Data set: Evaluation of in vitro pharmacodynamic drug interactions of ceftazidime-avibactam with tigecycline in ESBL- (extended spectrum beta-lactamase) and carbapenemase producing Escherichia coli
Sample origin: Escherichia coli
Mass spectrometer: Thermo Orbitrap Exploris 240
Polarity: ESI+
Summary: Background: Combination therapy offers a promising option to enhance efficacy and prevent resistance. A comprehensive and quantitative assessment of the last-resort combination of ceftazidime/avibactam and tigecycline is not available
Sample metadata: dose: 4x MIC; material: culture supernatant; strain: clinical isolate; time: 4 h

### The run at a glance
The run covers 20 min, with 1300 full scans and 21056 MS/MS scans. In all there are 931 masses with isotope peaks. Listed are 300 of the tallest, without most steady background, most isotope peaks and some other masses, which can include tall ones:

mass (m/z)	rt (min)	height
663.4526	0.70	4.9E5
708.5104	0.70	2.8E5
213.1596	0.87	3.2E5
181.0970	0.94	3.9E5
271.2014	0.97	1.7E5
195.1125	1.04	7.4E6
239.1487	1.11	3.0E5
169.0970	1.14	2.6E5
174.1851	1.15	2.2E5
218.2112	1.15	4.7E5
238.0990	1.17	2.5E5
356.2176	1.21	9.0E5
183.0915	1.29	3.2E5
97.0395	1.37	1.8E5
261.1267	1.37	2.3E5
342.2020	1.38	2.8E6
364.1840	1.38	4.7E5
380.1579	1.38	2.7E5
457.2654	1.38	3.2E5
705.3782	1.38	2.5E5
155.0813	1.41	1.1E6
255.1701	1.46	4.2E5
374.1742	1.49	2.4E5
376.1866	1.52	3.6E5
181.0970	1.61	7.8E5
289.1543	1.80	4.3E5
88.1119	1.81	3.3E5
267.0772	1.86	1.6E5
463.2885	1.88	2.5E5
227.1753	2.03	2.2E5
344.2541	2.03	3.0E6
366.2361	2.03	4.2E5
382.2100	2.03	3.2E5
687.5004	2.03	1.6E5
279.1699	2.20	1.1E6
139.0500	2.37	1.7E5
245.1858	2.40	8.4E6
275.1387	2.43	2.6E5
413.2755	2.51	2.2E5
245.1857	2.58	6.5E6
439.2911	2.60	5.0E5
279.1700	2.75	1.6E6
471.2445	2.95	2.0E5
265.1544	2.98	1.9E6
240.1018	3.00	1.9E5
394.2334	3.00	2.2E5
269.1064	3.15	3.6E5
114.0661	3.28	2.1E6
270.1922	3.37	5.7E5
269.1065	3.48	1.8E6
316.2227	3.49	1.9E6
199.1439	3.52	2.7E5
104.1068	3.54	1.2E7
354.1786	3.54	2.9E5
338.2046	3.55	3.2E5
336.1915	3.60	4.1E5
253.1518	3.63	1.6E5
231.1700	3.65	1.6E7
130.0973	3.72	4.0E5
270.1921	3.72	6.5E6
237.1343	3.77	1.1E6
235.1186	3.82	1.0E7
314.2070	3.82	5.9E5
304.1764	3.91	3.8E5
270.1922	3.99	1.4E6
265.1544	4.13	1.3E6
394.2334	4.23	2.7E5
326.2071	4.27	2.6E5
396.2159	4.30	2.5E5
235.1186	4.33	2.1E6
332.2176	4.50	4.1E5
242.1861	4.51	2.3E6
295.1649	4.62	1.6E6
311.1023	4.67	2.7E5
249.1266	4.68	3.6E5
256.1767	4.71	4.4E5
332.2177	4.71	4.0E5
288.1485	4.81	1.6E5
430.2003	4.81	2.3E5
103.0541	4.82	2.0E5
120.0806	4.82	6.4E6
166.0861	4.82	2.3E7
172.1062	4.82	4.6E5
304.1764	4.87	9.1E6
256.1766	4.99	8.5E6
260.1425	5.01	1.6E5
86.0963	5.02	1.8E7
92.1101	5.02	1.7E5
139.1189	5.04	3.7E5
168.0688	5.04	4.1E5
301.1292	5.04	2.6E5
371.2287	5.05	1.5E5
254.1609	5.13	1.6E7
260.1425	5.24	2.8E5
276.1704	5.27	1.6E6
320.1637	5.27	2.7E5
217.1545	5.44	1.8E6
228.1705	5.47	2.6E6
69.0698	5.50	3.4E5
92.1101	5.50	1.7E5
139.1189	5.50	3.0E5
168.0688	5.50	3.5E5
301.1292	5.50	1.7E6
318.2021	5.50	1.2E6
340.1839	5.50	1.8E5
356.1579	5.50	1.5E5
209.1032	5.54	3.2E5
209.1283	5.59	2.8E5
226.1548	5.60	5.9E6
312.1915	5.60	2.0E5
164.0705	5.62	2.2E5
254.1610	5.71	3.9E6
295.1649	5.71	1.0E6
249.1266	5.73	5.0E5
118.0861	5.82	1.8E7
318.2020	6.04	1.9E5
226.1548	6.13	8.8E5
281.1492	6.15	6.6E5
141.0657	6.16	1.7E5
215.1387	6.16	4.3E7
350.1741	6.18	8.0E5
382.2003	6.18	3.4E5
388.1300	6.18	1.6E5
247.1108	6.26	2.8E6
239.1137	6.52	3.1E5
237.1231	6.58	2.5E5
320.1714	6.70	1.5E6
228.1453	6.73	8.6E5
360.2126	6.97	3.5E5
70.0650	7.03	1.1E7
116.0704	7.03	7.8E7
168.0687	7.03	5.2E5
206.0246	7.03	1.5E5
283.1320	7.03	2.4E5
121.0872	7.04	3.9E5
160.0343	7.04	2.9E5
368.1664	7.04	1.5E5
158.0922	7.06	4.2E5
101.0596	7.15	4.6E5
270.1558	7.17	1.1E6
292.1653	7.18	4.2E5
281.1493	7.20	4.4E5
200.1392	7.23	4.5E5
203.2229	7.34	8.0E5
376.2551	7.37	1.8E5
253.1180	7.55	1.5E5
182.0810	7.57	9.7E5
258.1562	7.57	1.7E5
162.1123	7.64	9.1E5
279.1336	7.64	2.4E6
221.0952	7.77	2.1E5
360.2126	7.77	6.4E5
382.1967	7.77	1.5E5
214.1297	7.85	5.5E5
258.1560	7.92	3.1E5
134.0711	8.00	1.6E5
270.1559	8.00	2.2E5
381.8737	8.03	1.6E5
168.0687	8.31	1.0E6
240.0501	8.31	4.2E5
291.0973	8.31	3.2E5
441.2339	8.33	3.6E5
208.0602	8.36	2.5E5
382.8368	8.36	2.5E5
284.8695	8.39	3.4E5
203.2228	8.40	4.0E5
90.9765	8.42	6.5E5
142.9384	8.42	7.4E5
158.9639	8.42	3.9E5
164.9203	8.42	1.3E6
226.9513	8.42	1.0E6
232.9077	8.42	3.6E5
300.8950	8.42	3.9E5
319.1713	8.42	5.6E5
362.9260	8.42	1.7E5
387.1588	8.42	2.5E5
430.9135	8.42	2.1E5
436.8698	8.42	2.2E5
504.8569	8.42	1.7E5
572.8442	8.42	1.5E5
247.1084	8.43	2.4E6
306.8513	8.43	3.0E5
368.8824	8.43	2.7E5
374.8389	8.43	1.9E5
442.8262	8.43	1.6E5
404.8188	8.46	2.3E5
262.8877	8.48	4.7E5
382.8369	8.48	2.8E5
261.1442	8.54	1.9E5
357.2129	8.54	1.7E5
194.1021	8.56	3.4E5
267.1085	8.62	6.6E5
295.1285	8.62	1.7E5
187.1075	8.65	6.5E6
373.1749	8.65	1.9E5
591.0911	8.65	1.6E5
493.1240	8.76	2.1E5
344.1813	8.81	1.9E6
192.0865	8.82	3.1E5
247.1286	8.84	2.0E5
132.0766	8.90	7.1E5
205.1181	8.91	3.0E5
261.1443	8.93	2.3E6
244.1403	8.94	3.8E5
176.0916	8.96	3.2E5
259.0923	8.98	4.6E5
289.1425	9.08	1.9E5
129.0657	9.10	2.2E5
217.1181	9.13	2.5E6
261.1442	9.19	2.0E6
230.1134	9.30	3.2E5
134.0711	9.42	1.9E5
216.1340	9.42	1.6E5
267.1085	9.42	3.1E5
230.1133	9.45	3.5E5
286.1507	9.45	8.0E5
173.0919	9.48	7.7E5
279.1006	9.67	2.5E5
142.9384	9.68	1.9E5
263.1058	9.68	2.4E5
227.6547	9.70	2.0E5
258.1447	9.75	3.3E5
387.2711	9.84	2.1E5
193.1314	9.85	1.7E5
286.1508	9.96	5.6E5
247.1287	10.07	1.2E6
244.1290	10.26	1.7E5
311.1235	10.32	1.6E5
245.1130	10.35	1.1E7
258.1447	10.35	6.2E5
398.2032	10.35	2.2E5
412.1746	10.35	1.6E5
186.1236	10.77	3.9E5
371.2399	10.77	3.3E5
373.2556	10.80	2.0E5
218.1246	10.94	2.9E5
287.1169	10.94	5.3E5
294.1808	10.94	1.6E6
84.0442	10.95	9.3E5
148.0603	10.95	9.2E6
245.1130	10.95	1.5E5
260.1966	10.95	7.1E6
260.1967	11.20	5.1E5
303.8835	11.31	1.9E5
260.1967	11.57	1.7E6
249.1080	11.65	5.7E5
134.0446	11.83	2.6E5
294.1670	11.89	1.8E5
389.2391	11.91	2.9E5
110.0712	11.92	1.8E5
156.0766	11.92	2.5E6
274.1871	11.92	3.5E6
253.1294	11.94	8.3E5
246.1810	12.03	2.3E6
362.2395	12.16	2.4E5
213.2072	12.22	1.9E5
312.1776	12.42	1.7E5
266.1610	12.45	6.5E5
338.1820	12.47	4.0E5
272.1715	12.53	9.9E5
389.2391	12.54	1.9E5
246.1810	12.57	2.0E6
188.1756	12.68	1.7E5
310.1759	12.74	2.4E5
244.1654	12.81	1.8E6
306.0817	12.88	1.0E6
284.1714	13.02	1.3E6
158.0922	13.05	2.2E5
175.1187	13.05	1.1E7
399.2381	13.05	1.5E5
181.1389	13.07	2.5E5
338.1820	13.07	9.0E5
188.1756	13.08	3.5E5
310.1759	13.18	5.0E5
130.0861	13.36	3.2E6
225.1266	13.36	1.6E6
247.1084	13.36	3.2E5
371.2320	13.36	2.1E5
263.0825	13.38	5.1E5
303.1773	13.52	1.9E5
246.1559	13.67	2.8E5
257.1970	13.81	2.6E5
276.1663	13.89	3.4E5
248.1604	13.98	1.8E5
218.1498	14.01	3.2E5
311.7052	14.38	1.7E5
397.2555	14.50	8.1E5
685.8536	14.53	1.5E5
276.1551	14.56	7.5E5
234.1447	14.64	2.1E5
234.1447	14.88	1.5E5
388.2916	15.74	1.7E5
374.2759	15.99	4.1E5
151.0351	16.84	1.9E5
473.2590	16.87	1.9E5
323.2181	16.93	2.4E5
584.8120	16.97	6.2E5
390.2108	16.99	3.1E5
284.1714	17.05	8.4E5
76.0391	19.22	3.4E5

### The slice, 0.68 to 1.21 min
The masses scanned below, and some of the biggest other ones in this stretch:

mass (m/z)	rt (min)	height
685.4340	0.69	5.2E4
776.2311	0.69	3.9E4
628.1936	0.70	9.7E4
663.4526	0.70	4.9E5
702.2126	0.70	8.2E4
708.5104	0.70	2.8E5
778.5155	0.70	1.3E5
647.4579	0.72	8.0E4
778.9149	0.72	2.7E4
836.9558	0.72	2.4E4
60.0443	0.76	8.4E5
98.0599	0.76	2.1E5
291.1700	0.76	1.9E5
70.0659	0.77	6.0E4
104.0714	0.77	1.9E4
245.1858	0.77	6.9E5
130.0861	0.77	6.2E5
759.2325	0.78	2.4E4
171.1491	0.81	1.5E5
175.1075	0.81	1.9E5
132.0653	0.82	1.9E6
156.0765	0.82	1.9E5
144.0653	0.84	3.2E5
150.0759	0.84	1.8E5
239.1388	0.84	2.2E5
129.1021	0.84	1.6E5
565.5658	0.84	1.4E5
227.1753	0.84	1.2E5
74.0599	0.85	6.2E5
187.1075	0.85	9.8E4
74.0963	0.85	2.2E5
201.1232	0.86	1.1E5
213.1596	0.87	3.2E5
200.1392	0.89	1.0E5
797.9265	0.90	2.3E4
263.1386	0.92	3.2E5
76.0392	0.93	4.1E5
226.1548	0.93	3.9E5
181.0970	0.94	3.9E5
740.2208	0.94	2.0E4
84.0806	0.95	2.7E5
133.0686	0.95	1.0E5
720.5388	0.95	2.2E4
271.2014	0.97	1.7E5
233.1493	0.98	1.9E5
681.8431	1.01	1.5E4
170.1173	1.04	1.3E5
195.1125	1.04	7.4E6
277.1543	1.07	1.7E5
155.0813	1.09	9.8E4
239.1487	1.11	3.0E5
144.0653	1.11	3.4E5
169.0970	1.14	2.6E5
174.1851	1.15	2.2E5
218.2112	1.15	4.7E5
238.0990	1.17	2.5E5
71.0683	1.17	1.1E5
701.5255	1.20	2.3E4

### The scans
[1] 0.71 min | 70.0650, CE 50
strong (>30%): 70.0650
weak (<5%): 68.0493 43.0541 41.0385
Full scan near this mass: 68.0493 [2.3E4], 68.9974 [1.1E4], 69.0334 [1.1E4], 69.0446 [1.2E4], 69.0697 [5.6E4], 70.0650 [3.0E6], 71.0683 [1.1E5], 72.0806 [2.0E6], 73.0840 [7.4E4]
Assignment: The ion is C4H8N+.
Peak formulas, by exact mass: 70.0650: C4H8N+ (precursor) | 43.0541: C3H7+ loss of HCN | 41.0385: C3H5+ loss of CH3N

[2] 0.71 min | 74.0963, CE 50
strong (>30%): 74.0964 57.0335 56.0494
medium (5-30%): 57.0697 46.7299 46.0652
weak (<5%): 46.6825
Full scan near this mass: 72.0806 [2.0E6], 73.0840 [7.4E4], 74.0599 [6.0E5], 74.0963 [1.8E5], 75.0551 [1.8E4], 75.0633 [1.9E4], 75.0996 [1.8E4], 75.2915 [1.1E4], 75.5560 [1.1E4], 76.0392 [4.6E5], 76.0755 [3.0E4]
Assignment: Tentative composition C4H12N+. The spectrum may be mixed.

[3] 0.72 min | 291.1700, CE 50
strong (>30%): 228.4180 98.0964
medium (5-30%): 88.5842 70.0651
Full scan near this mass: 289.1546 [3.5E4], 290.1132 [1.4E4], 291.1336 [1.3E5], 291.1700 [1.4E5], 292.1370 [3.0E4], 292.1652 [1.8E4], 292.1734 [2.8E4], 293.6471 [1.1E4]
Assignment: C16H23N2O3+; most likely C16H22N2O3 as [M+H]+. No structure assigned.
Candidates for C16H22N2O3 [M+H]+, with the chance of each: ethyl piperidinoacetylaminobenzoate, CCOC(=O)c1ccc(NC(=O)CN2CCCCC2)cc1, p=0.33 | CN1CCCCC1C(=O)NC(Cc1ccccc1)C(=O)O, p=0.27 | not listed, p=0.40
Peak formulas, by exact mass: 98.0964: C6H12N+ | 70.0651: C4H8N+

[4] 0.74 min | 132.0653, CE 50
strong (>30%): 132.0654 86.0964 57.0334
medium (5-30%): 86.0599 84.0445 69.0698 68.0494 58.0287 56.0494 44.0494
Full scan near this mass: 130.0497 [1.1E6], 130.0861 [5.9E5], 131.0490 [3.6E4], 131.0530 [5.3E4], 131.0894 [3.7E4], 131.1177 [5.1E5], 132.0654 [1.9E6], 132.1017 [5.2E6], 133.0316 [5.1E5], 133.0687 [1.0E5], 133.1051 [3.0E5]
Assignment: The ion is C5H10NO3+. The spectrum may be mixed.

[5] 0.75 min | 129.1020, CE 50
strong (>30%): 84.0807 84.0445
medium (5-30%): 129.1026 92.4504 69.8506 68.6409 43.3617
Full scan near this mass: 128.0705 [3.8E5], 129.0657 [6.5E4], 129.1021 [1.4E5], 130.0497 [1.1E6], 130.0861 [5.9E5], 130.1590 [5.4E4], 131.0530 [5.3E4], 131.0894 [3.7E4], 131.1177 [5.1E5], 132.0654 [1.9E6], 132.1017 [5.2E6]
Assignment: C6H13N2O+; most likely C6H12N2O as [M+H]+. No structure assigned.
Peak formulas, by exact mass: 129.1026: C6H13N2O+ (precursor) | 84.0807: C5H10N+ loss of CH3NO | 84.0445: C4H6NO+ loss of C2H7N

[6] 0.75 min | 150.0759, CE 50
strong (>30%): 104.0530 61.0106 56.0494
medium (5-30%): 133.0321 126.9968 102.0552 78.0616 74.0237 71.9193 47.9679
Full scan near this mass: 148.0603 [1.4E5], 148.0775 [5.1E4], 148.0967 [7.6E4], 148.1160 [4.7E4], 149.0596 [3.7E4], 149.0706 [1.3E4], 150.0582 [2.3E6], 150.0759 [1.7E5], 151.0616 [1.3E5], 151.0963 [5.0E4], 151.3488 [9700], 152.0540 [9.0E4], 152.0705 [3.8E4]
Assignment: C5H12NO4+; most likely C5H11NO4 as [M+H]+. No structure assigned. Some main peaks are unassigned, so the spectrum may be mixed. The spectrum may be mixed.

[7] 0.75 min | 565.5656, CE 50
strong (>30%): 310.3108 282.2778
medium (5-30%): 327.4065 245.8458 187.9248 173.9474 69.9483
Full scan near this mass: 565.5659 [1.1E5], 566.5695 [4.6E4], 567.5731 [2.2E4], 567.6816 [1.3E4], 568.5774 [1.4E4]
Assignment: Tentative composition C36H73N2O2+.

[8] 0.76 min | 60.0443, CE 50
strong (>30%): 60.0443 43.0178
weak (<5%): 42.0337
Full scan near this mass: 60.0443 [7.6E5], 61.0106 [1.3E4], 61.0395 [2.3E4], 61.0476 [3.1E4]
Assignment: The ion is C2H6NO+. Likely class: Carboximidic acids and derivatives.
Peak formulas, by exact mass: 60.0443: C2H6NO+ (precursor) | 43.0178: C2H3O+ loss of NH3 | 42.0337: C2H4N+ loss of H2O

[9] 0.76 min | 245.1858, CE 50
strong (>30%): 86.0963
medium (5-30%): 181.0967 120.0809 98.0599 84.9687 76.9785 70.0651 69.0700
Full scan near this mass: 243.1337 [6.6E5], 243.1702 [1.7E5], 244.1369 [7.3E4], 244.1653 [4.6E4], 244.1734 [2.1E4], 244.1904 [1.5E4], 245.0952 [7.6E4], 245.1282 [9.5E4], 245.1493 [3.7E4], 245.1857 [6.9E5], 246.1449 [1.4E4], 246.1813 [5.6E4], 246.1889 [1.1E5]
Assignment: [M+H]+ of C12H24N2O3; a weak lead is H-Leu-Ile-OH, CCC(C)C(NC(=O)C(N)CC(C)C)C(=O)O or something close to it. Likely class: Carboxylic acids and derivatives.
Peak formulas, by exact mass: 120.0809: C8H10N+ | 98.0599: C5H8NO+ | 86.0963: C5H12N+ | 70.0651: C4H8N+ | 69.0700: C5H9+

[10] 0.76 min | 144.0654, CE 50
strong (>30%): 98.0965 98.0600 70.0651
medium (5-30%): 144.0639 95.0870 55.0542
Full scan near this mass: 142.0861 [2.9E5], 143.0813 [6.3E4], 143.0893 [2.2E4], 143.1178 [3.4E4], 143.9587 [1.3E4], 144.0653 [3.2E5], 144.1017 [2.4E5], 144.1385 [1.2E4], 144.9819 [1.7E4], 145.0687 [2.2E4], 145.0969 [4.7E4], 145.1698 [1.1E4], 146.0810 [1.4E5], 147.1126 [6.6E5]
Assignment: C6H10NO3+; most likely C6H9NO3 as [M+H]+. No structure assigned.
Peak formulas, by exact mass: 144.0639: C6H10NO3+ (precursor) | 98.0600: C5H8NO+ loss of CH2O2 | 70.0651: C4H8N+ loss of C2H2O3 | 55.0542: C4H7+ loss of C2H3NO3

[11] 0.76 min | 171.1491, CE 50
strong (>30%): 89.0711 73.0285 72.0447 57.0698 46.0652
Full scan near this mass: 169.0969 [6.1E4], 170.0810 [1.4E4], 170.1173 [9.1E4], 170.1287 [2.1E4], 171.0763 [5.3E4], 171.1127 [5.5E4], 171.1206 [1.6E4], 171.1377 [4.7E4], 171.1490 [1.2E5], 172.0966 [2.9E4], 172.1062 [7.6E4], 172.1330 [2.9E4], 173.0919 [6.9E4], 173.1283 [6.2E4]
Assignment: C9H19N2O+; most likely C9H18N2O as [M+H]+. No structure assigned. The spectrum may be mixed.
Candidates for C9H18N2O [M+H]+, with the chance of each: 3-Cyclohexyl-1,1-dimethylurea, CN(C)C(=O)NC1CCCCC1, p=0.10 | not listed, p=0.90
Peak formulas, by exact mass: 89.0711: C3H9N2O+ loss of C6H10 | 72.0447: C3H6NO+ loss of C6H13N | 57.0698: C4H9+ | 46.0652: C2H8N+

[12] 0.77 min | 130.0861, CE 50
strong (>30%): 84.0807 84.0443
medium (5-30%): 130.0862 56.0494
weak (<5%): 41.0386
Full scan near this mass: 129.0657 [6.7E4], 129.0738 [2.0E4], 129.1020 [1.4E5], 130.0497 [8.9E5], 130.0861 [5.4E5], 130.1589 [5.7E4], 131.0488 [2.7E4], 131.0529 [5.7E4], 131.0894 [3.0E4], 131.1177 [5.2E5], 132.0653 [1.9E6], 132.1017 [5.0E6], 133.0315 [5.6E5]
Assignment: Tentatively Pipecolic acid, O=C(O)C1CCCCN1 (C6H11NO2, [M+H]+). Likely class: Carboxylic acids and derivatives. The spectrum may be mixed.
Candidates for C6H11NO2 [M+H]+, with the chance of each: Pipecolic acid, O=C(O)C1CCCCN1, p=0.70 | not listed, p=0.30
Peak formulas, by exact mass: 130.0862: C6H12NO2+ (precursor) | 84.0807: C5H10N+ loss of CH2O2 | 84.0443: C4H6NO+ loss of C2H6O | 56.0494: C3H6N+ loss of C3H6O2

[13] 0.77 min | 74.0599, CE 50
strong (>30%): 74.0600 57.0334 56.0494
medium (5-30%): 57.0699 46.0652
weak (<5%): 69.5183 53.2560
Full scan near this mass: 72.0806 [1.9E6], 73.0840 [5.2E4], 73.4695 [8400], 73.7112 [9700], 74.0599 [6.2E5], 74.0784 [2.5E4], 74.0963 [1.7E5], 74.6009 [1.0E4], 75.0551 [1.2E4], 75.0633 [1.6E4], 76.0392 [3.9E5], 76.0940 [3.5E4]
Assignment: C3H8NO+; most likely C3H7NO as [M+H]+. No structure assigned.
Candidates for C3H7NO [M+H]+, with the chance of each: Aminoacetone, CC(=O)CN, p=0.39 | Propanamide, CCC(N)=O, p=0.09 | 2-aminoprop-2-en-1-ol, C=C(N)CO, p=0.03 | not listed, p=0.49
Peak formulas, by exact mass: 74.0600: C3H8NO+ (precursor) | 57.0334: C3H5O+ loss of NH3 | 56.0494: C3H6N+ loss of H2O | 46.0652: C2H8N+ loss of CO

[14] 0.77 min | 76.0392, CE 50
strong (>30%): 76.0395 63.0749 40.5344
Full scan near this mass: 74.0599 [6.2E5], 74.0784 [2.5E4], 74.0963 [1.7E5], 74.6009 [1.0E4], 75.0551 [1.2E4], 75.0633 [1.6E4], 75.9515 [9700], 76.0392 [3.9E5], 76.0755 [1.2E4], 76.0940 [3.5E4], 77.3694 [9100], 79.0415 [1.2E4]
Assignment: Tentative composition C2H6NO2+. A better scan would help confirm this. Some main peaks are unassigned, so the spectrum may be mixed.

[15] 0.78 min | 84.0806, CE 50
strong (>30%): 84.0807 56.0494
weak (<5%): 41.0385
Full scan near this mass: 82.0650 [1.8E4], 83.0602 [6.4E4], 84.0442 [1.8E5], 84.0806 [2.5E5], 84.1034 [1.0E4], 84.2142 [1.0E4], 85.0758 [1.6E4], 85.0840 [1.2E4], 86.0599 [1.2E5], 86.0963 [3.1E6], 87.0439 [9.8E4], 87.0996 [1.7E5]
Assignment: C5H10N+; most likely C5H9N as [M+H]+. No structure assigned.
Peak formulas, by exact mass: 84.0807: C5H10N+ (precursor) | 56.0494: C3H6N+ loss of C2H4 | 41.0385: C3H5+ loss of C2H5N

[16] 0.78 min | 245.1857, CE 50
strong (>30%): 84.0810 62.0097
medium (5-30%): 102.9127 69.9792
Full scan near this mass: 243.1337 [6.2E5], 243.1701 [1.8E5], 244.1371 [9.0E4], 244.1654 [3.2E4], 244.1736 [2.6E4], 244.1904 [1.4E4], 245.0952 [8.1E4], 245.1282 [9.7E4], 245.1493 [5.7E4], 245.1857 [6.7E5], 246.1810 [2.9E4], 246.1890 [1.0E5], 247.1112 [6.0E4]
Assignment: Tentative composition C12H25N2O3+. Likely class: Carboxylic acids and derivatives.
Candidates for C12H24N2O3 [M+H]+, with the chance of each: 2-amino-6-(hexanoylamino)hexanoic acid, CCCCCC(=O)NCCCCC(N)C(=O)O, p=0.18 | 6-amino-2-(hexanoylamino)hexanoic acid, CCCCCC(=O)NC(CCCCN)C(=O)O, p=0.06 | not listed, p=0.76
Peak formulas, by exact mass: 84.0810: C5H10N+

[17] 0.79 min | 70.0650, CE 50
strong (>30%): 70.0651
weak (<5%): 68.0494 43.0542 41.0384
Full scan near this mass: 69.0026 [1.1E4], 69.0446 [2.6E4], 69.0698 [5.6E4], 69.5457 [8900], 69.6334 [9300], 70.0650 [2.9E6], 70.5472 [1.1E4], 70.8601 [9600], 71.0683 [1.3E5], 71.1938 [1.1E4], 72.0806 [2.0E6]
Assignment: The ion is C4H8N+.
Peak formulas, by exact mass: 70.0651: C4H8N+ (precursor) | 43.0542: C3H7+ loss of HCN | 41.0384: C3H5+ loss of CH3N

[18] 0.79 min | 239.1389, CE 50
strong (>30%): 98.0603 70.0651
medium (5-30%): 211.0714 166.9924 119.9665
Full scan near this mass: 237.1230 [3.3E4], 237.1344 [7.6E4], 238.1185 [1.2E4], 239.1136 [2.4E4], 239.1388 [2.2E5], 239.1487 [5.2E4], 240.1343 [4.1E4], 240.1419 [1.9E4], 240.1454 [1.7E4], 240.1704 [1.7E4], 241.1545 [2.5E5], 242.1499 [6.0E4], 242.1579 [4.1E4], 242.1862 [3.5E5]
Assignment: Tentative composition C12H19N2O3+.
Peak formulas, by exact mass: 98.0603: C5H8NO+ | 70.0651: C4H8N+

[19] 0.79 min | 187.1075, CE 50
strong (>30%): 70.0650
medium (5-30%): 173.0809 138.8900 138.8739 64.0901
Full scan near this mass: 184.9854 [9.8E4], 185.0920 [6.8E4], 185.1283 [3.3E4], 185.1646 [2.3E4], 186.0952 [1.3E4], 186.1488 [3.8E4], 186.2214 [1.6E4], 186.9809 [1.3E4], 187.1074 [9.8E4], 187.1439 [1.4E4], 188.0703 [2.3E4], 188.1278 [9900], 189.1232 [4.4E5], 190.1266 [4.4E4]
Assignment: C8H15N2O3+; most likely C8H14N2O3 as [M+H]+. No structure assigned. Likely class: Carboxylic acids and derivatives.
Candidates for C8H14N2O3 [M+H]+, with the chance of each: Alanyl-proline, CC(N)C(=O)N1CCCC1C(=O)O, p=0.25 | Methyl prolylglycinate, COC(=O)CNC(=O)C1CCCN1, p=0.04 | not listed, p=0.71
Peak formulas, by exact mass: 70.0650: C4H8N+

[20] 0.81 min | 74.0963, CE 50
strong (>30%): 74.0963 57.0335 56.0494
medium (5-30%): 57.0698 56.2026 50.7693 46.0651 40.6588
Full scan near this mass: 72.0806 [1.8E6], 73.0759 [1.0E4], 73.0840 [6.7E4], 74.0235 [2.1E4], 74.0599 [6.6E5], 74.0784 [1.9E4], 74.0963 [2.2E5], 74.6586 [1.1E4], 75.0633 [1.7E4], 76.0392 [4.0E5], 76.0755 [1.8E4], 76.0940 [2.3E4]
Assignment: Tentative composition C4H12N+. The spectrum may be mixed.

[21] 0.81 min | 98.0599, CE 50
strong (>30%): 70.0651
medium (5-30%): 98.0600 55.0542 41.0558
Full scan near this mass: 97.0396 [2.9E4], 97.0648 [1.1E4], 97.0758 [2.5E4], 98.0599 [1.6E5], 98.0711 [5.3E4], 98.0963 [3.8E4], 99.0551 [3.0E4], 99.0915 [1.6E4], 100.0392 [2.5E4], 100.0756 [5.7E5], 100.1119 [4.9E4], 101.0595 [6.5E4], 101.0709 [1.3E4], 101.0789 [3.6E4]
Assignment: The ion is C5H8NO+.
Candidates, with the chance of each: Proline, O=C(O)C1CCCN1 as [M+H-H2O]+, p=0.26 | 1-azabicyclo[2.1.1]hexan-3-one, O=C1CN2CC1C2 as [M+H]+, p=0.03 | not listed, p=0.71
Peak formulas, by exact mass: 98.0600: C5H8NO+ (precursor) | 70.0651: C4H8N+ loss of CO | 55.0542: C4H7+ loss of HNCO

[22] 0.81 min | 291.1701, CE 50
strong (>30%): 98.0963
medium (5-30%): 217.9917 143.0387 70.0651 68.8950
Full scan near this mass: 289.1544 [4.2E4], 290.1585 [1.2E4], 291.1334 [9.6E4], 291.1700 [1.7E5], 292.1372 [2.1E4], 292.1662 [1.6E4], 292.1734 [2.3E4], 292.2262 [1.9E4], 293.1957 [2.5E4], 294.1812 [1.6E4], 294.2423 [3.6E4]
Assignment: C16H23N2O3+; most likely C16H22N2O3 as [M+H]+. No structure assigned.
Candidates for C16H22N2O3 [M+H]+, with the chance of each: ethyl piperidinoacetylaminobenzoate, CCOC(=O)c1ccc(NC(=O)CN2CCCCC2)cc1, p=0.49 | not listed, p=0.51
Peak formulas, by exact mass: 98.0963: C6H12N+ | 70.0651: C4H8N+

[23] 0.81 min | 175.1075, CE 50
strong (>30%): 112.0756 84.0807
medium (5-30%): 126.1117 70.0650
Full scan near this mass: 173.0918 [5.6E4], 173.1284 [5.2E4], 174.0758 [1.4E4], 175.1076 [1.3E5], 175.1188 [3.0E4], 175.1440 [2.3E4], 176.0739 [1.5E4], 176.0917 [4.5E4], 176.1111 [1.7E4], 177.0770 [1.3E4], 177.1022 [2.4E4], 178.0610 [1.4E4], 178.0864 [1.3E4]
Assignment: C7H15N2O3+; most likely C7H14N2O3 as [M+H]+. No structure assigned. Likely class: Carboxylic acids and derivatives.
Candidates for C7H14N2O3 [M+H]+, with the chance of each: N-epsilon-Formyl-L-lysine, NC(CCCCNC=O)C(=O)O, p=0.28 | not listed, p=0.72
Peak formulas, by exact mass: 112.0756: C6H10NO+ loss of CH5NO2 | 84.0807: C5H10N+ loss of C2H5NO3 | 70.0650: C4H8N+

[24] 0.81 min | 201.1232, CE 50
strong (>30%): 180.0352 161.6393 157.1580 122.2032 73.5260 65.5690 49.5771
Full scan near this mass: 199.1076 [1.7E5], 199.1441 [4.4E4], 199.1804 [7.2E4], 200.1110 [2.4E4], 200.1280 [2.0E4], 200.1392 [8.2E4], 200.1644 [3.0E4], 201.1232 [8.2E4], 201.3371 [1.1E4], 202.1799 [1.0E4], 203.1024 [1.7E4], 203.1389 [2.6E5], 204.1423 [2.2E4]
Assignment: The ion is C9H17N2O3+. This ion alone may not settle the call. Some main peaks are unassigned, so the spectrum may be mixed.

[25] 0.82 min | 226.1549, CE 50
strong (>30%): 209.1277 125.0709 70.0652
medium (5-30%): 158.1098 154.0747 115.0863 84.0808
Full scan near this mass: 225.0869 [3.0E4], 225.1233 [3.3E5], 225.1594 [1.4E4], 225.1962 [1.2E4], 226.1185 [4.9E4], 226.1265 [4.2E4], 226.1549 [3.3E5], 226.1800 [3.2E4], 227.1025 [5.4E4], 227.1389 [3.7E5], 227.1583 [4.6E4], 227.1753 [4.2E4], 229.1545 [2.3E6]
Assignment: C11H20N3O2+; most likely C11H19N3O2 as [M+H]+. No structure assigned. Likely class: Carboxylic acids and derivatives.
Peak formulas, by exact mass: 209.1277: C11H17N2O2+ loss of NH3 | 125.0709: C6H9N2O+ | 115.0863: C5H11N2O+ | 84.0808: C5H10N+ | 70.0652: C4H8N+

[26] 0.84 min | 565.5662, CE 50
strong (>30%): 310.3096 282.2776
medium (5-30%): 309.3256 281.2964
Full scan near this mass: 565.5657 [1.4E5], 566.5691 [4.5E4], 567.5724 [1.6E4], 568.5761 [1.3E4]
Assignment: The ion is C36H73N2O2+.

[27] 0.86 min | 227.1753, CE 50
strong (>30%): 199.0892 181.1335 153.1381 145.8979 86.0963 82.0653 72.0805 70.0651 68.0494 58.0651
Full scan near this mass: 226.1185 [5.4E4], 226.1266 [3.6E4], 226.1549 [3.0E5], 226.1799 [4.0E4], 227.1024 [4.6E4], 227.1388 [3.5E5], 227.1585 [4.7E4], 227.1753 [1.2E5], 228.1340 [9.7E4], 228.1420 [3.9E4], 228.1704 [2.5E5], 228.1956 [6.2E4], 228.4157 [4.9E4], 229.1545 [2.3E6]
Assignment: Tentative composition C12H23N2O2+. The spectrum may be mixed.
Peak formulas, by exact mass: 181.1335: C10H17N2O+ loss of C2H6O | 153.1381: C9H17N2+ loss of C3H6O2 | 86.0963: C5H12N+ | 82.0653: C5H8N+ | 72.0805: C4H10N+ | 70.0651: C4H8N+ | 68.0494: C4H6N+ | 58.0651: C3H8N+

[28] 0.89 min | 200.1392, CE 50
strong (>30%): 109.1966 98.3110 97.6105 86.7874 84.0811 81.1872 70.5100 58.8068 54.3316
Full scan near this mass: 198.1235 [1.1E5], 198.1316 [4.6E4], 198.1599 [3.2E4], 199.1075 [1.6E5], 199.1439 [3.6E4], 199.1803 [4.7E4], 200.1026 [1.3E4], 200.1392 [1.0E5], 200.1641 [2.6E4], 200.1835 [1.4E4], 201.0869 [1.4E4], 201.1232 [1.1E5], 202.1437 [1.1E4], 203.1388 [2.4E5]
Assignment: Tentative composition C9H18N3O2+. Possibly formed in the source. Some main peaks are unassigned, so the spectrum may be mixed.

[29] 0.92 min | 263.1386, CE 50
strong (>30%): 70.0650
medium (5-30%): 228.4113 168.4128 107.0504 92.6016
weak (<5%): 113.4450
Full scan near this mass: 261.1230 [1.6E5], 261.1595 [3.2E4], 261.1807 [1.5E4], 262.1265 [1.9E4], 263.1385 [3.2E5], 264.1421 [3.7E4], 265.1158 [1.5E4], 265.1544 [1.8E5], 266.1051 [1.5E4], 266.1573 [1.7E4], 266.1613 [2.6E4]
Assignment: Tentative composition C14H19N2O3+.
Peak formulas, by exact mass: 70.0650: C4H8N+

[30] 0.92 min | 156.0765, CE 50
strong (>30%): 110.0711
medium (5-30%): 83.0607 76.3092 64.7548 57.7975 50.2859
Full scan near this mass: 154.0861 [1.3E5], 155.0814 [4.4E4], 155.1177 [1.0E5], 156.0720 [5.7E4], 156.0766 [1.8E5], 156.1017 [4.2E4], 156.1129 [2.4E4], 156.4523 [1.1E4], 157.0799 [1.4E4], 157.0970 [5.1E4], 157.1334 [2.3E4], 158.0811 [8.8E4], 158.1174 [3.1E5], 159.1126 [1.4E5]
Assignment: Likely histidine, NC(Cc1c[nH]cn1)C(=O)O or a close isomer (C6H9N3O2, [M+H]+). Likely class: Carboxylic acids and derivatives.
Candidates for C6H9N3O2 [M+H]+, with the chance of each: histidine, NC(Cc1c[nH]cn1)C(=O)O, p=0.45 | not listed, p=0.55
Peak formulas, by exact mass: 110.0711: C5H8N3+ loss of CH2O2 | 83.0607: C4H7N2+ loss of C2H3NO2

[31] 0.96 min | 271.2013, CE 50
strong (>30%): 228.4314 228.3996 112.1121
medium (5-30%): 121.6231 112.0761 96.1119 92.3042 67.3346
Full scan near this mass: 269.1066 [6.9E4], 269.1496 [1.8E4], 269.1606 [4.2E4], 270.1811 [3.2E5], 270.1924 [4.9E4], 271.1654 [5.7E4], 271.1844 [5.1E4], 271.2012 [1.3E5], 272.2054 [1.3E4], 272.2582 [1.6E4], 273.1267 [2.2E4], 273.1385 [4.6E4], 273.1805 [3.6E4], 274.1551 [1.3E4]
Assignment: The ion is C14H27N2O3+. A better scan would help confirm this. Some main peaks are unassigned, so the spectrum may be mixed.

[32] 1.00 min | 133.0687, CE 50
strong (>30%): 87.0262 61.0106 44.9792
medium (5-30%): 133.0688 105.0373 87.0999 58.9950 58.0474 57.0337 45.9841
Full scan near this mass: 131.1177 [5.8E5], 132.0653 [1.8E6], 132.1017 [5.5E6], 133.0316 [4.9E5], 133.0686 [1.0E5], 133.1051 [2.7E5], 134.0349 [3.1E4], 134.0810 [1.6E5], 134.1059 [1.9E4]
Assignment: The ion is C5H10NO3+. The selected precursor is its M+1 isotope peak. The spectrum may be mixed.

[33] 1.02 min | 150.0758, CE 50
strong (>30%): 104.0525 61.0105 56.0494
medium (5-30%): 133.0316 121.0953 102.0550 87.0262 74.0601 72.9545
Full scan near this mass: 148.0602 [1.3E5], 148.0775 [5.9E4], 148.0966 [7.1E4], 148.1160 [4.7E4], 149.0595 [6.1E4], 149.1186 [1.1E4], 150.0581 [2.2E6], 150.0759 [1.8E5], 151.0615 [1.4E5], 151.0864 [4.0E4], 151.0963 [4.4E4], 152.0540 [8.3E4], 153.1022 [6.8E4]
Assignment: C5H12NO4+; most likely C5H11NO4 as [M+H]+. No structure assigned. Some main peaks are unassigned, so the spectrum may be mixed. The spectrum may be mixed.

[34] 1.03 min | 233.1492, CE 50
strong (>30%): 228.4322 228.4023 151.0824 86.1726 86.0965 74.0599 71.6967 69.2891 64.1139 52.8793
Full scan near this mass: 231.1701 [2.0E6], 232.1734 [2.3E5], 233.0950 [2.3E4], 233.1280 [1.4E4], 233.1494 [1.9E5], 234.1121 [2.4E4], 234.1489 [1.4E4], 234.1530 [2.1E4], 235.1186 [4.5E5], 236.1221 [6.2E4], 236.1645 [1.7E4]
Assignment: The ion is C10H21N2O4+. Some main peaks are unassigned, so the spectrum may be mixed.

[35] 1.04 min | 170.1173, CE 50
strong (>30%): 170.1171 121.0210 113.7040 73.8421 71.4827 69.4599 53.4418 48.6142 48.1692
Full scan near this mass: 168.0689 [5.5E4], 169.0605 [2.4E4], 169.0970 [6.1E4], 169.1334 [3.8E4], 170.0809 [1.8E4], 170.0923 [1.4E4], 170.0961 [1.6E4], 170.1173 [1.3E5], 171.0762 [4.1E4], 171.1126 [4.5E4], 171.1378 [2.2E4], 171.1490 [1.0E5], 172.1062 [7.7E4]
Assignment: Tentative composition C9H16NO2+. A better scan would help confirm this. Some main peaks are unassigned, so the spectrum may be mixed.

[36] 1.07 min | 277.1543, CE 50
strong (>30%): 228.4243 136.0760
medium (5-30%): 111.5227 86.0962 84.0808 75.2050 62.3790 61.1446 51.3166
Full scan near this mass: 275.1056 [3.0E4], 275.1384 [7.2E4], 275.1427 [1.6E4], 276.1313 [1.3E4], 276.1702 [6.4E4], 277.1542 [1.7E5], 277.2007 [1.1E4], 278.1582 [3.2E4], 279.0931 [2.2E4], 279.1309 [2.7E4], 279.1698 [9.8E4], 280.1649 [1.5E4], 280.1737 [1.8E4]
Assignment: Tentative composition C15H21N2O3+. Some main peaks are unassigned, so the spectrum may be mixed.

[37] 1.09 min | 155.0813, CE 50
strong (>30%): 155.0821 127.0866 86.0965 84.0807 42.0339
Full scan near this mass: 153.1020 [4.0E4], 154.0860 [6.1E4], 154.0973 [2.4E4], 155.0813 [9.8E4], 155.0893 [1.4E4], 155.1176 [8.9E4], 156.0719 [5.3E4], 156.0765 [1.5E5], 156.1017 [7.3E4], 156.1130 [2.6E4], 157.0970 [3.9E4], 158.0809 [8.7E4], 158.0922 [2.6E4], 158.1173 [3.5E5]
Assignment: The ion is C7H11N2O2+. The spectrum may be mixed.
Candidates for C7H10N2O2 [M+H]+, with the chance of each: 5-(2-methylprop-2-enyl)imidazolidine-2,4-dione, C=C(C)CC1NC(=O)NC1=O, p=0.09 | 1,5,6,7,8,8a-hexahydroimidazo[1,2-a]pyridine-2,3-dione, O=C1NC2CCCCN2C1=O, p=0.09 | 5-methyl-5-prop-2-enylimidazolidine-2,4-dione, C=CCC1(C)NC(=O)NC1=O, p=0.09 | 1,4-diazabicyclo[4.2.1]nonane-2,3-dione, O=C1NCC2CCN(C2)C1=O, p=0.05 | not listed, p=0.68
Peak formulas, by exact mass: 155.0821: C7H11N2O2+ (precursor) | 127.0866: C6H11N2O+ loss of CO | 84.0807: C5H10N+ loss of C2HNO2 | 42.0339: C2H4N+

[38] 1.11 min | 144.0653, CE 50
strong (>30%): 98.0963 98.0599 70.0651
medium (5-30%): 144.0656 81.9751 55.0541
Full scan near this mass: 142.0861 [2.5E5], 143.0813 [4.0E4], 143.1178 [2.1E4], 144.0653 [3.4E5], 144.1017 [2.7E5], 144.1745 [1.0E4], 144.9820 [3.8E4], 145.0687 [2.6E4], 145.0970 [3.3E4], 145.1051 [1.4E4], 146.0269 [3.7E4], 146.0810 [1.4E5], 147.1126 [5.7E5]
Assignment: C6H10NO3+; most likely C6H9NO3 as [M+H]+. No structure assigned.
Peak formulas, by exact mass: 144.0656: C6H10NO3+ (precursor) | 98.0599: C5H8NO+ loss of CH2O2 | 70.0651: C4H8N+ loss of C2H2O3 | 55.0541: C4H7+ loss of C2H3NO3

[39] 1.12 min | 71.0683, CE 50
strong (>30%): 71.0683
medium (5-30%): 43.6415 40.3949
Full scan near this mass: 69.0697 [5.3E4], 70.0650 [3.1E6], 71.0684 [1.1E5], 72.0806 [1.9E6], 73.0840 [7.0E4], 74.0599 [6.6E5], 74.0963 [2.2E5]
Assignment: The ion is C4H8N+. The selected precursor is its M+1 isotope peak.

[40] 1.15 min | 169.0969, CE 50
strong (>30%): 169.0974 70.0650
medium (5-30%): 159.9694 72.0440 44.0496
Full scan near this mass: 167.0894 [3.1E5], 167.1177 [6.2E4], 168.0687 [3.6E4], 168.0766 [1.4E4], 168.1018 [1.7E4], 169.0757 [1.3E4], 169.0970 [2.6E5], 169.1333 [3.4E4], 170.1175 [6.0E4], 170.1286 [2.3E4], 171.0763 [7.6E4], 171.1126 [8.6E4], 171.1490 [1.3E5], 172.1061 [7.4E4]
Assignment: C8H13N2O2+; most likely C8H12N2O2 as [M+H]+. No structure assigned.
Peak formulas, by exact mass: 169.0974: C8H13N2O2+ (precursor) | 72.0440: C3H6NO+ loss of C5H7NO | 70.0650: C4H8N+ loss of C4H5NO2 | 44.0496: C2H6N+

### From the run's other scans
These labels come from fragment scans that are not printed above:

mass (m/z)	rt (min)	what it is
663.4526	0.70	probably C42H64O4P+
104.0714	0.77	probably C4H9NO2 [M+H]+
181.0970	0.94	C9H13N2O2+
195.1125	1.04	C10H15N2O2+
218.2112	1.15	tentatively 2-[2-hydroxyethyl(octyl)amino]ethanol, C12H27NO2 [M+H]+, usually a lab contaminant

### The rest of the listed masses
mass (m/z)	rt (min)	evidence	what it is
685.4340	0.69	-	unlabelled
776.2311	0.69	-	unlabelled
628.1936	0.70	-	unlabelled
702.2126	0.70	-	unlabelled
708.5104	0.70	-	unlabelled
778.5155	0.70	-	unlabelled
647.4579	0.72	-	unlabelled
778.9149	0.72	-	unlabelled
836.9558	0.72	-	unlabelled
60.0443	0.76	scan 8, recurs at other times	C2H6NO+ (perhaps background, or a peak's tail)
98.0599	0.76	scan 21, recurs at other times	C5H8NO+ (perhaps background, or a peak's tail)
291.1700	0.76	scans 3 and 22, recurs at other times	probably C16H22N2O3 [M+H]+ (perhaps background, or a peak's tail)
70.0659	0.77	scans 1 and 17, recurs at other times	C4H8N+ (perhaps background, or a peak's tail)
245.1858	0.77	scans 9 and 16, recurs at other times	tentatively H-Leu-Ile-OH or an isomer, C12H24N2O3 [M+H]+ (perhaps background, or a peak's tail)
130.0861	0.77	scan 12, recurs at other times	tentatively Pipecolic acid, C6H11NO2 [M+H]+ (the spectrum may be mixed) (perhaps background, or a peak's tail)
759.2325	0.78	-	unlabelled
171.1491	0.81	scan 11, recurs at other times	probably C9H18N2O [M+H]+ (the spectrum may be mixed) (perhaps background, or a peak's tail)
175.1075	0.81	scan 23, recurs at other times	probably C7H14N2O3 [M+H]+ (perhaps background, or a peak's tail)
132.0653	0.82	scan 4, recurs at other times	probably C5H10NO3+ (the spectrum may be mixed) (perhaps background, or a peak's tail)
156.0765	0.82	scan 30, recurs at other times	likely histidine or an isomer, C6H9N3O2 [M+H]+ (perhaps background, or a peak's tail)
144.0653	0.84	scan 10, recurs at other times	probably C6H9NO3 [M+H]+ (perhaps background, or a peak's tail)
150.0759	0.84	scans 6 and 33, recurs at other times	probably C5H11NO4 [M+H]+ (the spectrum may be mixed) (perhaps background, or a peak's tail)
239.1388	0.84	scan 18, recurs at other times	tentatively C12H19N2O3+ (perhaps background, or a peak's tail)
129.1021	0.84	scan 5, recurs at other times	probably C6H12N2O [M+H]+ (perhaps background, or a peak's tail)
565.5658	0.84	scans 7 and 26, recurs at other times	tentatively C36H73N2O2+ (perhaps background, or a peak's tail)
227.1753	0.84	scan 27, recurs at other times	tentatively C12H23N2O2+ (the spectrum may be mixed) (perhaps background, or a peak's tail)
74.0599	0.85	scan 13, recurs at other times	probably C3H7NO [M+H]+ (perhaps background, or a peak's tail)
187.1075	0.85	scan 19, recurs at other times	probably C8H14N2O3 [M+H]+ (perhaps background, or a peak's tail)
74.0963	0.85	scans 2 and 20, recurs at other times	tentatively C4H12N+ (the spectrum may be mixed) (perhaps background, or a peak's tail)
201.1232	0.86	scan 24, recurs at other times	probably C9H17N2O3+ (the spectrum may be mixed) (perhaps background, or a peak's tail)
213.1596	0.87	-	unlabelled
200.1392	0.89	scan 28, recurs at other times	tentatively C9H18N3O2+ (the spectrum may be mixed) (perhaps background, or a peak's tail)
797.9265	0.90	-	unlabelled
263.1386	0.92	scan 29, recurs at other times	tentatively C14H19N2O3+ (perhaps background, or a peak's tail)
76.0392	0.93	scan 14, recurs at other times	tentatively C2H6NO2+ (the spectrum may be mixed) (perhaps background, or a peak's tail)
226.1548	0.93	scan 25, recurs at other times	probably C11H19N3O2 [M+H]+ (perhaps background, or a peak's tail)
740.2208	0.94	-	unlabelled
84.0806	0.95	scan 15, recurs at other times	probably C5H9N [M+H]+ (perhaps background, or a peak's tail)
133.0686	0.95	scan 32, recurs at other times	perhaps an isotope peak of C5H10NO3+ (perhaps background, or a peak's tail)
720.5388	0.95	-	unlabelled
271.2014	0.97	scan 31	probably C14H27N2O3+ (the spectrum may be mixed)
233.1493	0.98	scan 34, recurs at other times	probably C10H21N2O4+ (the spectrum may be mixed) (perhaps background, or a peak's tail)
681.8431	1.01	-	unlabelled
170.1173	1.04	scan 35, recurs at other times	tentatively C9H16NO2+ (the spectrum may be mixed) (perhaps background, or a peak's tail)
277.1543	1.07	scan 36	tentatively C15H21N2O3+ (the spectrum may be mixed)
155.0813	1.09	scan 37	C7H11N2O2+ (the spectrum may be mixed)
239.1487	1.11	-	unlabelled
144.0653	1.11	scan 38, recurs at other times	probably C6H9NO3 [M+H]+ (perhaps background, or a peak's tail)
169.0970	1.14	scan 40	probably C8H12N2O2 [M+H]+
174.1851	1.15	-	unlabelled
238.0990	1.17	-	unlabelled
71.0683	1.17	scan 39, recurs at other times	perhaps an isotope peak of C4H8N+ (perhaps background, or a peak's tail)
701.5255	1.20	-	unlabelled